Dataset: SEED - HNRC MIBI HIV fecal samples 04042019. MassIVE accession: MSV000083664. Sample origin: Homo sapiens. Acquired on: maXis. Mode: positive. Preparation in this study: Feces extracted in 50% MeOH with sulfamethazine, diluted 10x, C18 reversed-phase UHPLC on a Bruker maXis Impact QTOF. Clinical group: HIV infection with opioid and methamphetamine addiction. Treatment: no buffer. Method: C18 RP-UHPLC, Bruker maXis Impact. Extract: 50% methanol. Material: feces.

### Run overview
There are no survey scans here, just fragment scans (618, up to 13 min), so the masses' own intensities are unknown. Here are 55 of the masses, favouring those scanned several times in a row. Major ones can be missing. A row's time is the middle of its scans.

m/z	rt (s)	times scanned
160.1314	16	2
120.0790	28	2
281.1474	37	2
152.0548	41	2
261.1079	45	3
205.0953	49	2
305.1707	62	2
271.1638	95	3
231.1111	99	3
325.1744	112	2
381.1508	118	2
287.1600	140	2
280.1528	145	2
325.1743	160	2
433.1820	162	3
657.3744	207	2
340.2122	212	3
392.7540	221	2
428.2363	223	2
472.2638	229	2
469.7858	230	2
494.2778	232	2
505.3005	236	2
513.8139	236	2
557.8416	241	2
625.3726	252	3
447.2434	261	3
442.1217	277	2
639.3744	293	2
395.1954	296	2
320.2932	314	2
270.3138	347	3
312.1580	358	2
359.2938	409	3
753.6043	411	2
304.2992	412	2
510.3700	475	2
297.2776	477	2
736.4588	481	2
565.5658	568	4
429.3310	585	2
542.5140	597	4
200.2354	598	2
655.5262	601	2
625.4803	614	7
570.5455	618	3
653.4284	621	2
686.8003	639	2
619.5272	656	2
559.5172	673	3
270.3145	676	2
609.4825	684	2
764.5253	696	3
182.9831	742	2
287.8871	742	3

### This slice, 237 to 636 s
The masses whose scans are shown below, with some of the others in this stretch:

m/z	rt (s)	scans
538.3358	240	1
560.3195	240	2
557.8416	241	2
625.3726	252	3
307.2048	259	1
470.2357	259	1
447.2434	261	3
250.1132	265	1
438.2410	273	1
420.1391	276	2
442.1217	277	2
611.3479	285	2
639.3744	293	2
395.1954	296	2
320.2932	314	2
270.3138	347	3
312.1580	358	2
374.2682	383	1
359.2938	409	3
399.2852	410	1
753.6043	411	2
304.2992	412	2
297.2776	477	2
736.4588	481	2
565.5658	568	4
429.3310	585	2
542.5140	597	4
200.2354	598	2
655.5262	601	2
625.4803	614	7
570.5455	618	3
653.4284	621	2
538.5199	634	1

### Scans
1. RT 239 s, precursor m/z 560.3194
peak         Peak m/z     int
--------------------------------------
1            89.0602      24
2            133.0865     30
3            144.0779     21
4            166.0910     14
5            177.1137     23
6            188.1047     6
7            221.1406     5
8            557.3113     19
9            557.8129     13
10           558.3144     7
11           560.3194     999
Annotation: [M+Na]+ of C29H47NO8; a weak lead is Glu-CA, CC(CCC(=O)NC(CCC(=O)O)C(=O)O)C1CCC2C3C(O)CC4CC(O)CCC4(C)C3CC(O)C12C or something close to it. This ion alone may not settle the call.

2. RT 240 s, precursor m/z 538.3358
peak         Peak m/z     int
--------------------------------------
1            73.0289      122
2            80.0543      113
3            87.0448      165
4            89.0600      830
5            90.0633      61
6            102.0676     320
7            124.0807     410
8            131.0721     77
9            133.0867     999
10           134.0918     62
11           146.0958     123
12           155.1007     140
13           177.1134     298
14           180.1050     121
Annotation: Comes out with scan 1, and together they fit one molecule, C29H47NO8, as [M+Na]+ there and [M+H]+ here. Likely Glu-CA, CC(CCC(=O)NC(CCC(=O)O)C(=O)O)C1CCC2C3C(O)CC4CC(O)CCC4(C)C3CC(O)C12C or a close isomer (C29H47NO8, [M+H]+). Likely class: Steroids and steroid derivatives. This scan alone may not settle the call.
Candidates for C29H47NO8 [M+H]+, with the chance of each: Glu-CA, CC(CCC(=O)NC(CCC(=O)O)C(=O)O)C1CCC2C3C(O)CC4CC(O)CCC4(C)C3CC(O)C12C (30%); none of these (70%)
Annotated peaks: m/z 146.0958 C10H12N+; m/z 87.0448 C4H7O2+; m/z 73.0289 C3H5O2+

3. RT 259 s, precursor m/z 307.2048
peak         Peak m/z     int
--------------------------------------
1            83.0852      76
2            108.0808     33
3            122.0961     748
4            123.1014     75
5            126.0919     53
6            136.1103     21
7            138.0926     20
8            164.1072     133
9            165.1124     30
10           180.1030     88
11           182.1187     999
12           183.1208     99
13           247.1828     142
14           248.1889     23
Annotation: Tentative composition C17H27N2O3+.

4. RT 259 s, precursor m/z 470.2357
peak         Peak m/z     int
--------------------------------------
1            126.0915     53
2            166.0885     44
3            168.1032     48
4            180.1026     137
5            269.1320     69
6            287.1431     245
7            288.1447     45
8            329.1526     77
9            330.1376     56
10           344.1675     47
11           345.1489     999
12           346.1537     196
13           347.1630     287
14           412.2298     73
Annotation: Tentative composition C20H40NO9S+. This ion alone may not settle the call. Some main peaks are unassigned, so the spectrum may be mixed.

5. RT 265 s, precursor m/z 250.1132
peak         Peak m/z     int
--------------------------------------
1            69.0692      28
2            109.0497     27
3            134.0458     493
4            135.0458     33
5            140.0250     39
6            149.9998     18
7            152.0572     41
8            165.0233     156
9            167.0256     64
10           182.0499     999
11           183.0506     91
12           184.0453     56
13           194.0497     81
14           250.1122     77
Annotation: Likely formula C11H15N5S ([M+H]+, ion C11H16N5S+).

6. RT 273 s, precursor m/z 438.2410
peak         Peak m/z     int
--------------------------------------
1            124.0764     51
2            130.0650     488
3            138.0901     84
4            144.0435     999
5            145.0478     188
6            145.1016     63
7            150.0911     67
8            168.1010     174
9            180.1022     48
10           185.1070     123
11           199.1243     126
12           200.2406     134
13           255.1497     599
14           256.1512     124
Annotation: Tentative composition C25H32N3O4+. This scan alone may not settle the call.
Annotated peaks: m/z 185.1070 C12H13N2+; m/z 168.1010 C9H14NO2+; m/z 150.0911 C9H12NO+; m/z 144.0435 C9H6NO+; m/z 138.0901 C8H12NO+; m/z 130.0650 C9H8N+

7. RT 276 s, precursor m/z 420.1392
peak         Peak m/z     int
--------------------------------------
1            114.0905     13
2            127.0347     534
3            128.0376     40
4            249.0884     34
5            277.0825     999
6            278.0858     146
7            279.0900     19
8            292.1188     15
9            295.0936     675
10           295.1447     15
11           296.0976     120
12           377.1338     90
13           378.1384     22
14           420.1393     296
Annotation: [M+H]+ of C20H19F2N3O5, probably Dolutegravir, CC1CCOC2Cn3cc(C(=O)NCc4ccc(F)cc4F)c(=O)c(O)c3C(=O)N12. Likely class: Pyridines and derivatives. This scan alone may not settle the call.
Candidates for C20H19F2N3O5 [M+H]+, with the chance of each: Dolutegravir, CC1CCOC2Cn3cc(C(=O)NCc4ccc(F)cc4F)c(=O)c(O)c3C(=O)N12 (88%); none of these (12%)

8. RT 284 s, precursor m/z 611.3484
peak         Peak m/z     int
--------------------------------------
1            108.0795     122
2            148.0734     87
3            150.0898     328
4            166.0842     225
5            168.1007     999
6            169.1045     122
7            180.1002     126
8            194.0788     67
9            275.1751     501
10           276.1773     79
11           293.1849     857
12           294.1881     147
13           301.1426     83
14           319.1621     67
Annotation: Likely formula C33H46N4O7 ([M+H]+, ion C33H47N4O7+). Likely class: Tetrapyrroles and derivatives.
Annotated peaks: m/z 194.0788 C10H12NO3+; m/z 180.1002 C10H14NO2+; m/z 168.1007 C9H14NO2+; m/z 166.0842 C9H12NO2+; m/z 150.0898 C9H12NO+; m/z 148.0734 C9H10NO+; m/z 108.0795 C7H10N+

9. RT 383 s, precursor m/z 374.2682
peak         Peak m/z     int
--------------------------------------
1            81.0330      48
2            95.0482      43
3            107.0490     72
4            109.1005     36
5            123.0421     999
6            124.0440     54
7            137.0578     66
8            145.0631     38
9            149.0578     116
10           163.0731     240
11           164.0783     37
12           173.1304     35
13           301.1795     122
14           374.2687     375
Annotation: Tentative composition C23H36NO3+.
Annotated peaks: m/z 374.2687 C23H36NO3+ precursor; m/z 301.1795 C19H25O3+ loss of C4H11N; m/z 163.0731 C10H11O2+; m/z 149.0578 C9H9O2+; m/z 137.0578 C8H9O2+; m/z 123.0421 C7H7O2+; m/z 107.0490 C7H7O+; m/z 95.0482 C6H7O+; m/z 81.0330 C5H5O+

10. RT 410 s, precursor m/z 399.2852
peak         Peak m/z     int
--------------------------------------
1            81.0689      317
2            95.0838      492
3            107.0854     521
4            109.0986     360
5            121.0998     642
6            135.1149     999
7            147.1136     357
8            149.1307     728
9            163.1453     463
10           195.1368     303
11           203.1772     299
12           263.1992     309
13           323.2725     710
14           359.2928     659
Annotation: [M+Na]+ of C24H40O3; best candidate, uncertain: Lithocholic acid, CC(CCC(=O)O)C1CCC2C3CCC4CC(O)CCC4(C)C3CCC12C. Likely class: Steroids and steroid derivatives.
Candidates for C24H40O3 [M+Na]+, with the chance of each: Lithocholic acid, CC(CCC(=O)O)C1CCC2C3CCC4CC(O)CCC4(C)C3CCC12C (50%); CC(CCC(=O)O)C1CCC2C3CCC4CCCCC4(C)C3C(O)CC12C (10%); 7alpha-Hydroxy-5beta-cholan-24-oic Acid, CC(CCC(=O)O)C1CCC2C3C(O)CC4CCCCC4(C)C3CCC12C (9%); CC(CCC(=O)O)C1CCC2C3CC(O)C4CCCCC4(C)C3CCC12C (4%); CC(CCC(=O)O)C1CCC2C3CCC4CC(O)CCC4C3CCCC12C (4%); none of these (23%)
Annotated peaks: m/z 359.2928 C24H39O2+ loss of HNaO; m/z 323.2725 C24H35+; m/z 263.1992 C17H27O2+; m/z 195.1368 C12H19O2+; m/z 149.1307 C11H17+; m/z 121.0998 C9H13+; m/z 107.0854 C8H11+; m/z 81.0689 C6H9+

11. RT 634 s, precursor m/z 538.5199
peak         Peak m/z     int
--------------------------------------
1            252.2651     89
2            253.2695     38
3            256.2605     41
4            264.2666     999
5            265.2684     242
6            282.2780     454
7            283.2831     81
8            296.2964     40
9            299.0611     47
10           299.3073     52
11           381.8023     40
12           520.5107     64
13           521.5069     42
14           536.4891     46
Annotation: A weak lead: Cer 34:1;O2, C34H67NO3, [M+H]+. This scan alone may not settle the call.
Annotated peaks: m/z 282.2780 C18H36NO+; m/z 264.2666 C18H34N+; m/z 256.2605 C16H34NO+; m/z 252.2651 C17H34N+

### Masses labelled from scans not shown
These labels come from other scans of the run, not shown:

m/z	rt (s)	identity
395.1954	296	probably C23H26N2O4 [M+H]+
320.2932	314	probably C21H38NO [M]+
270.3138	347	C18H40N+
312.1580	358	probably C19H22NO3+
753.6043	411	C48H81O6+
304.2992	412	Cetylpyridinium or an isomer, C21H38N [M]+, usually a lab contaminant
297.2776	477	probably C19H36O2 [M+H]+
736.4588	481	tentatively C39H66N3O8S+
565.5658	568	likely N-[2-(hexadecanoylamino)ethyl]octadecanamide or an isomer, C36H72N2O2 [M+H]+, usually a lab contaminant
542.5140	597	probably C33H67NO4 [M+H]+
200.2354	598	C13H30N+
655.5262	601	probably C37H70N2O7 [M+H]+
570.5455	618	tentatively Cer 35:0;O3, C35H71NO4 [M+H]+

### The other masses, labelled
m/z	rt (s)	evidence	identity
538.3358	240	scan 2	likely Glu-CA or an isomer, C29H47NO8 [M+H]+
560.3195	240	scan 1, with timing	probably [M+Na]+ of the molecule that gives 538.3358 (likely Glu-CA or an isomer)
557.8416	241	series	probably an ethoxylated polymer, one of a series 44.026 Da apart in neutral mass
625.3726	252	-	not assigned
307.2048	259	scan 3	tentatively C17H27N2O3+
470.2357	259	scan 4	tentatively C20H40NO9S+ (the spectrum may be mixed)
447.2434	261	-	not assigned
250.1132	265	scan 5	probably C11H15N5S [M+H]+
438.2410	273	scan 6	tentatively C25H32N3O4+
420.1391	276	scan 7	likely Dolutegravir, C20H19F2N3O5 [M+H]+
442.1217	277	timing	probably [M+Na]+ of the molecule that gives 420.1391 (likely Dolutegravir)
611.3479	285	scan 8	probably C33H46N4O7 [M+H]+
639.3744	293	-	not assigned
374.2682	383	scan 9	tentatively C23H36NO3+
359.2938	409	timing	probably [M+H-H2O]+ of the molecule that gives 399.2852 (tentatively Lithocholic acid)
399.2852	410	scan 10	tentatively Lithocholic acid, C24H40O3 [M+Na]+
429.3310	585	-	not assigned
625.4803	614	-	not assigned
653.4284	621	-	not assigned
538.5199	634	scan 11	tentatively Cer 34:1;O2, C34H67NO3 [M+H]+

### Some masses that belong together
- At 240 s, 2 masses probably come from one molecule, likely Glu-CA or an isomer (C29H47NO8): 538.3358 [M+H]+ and 560.3195 [M+Na]+.
- At 276 s, 2 masses probably come from one molecule, likely Dolutegravir (C20H19F2N3O5): 420.1391 [M+H]+ and 442.1217 [M+Na]+.
- At 410 s, 2 masses probably come from one molecule, tentatively Lithocholic acid (C24H40O3): 399.2852 [M+Na]+ and 359.2938 [M+H-H2O]+.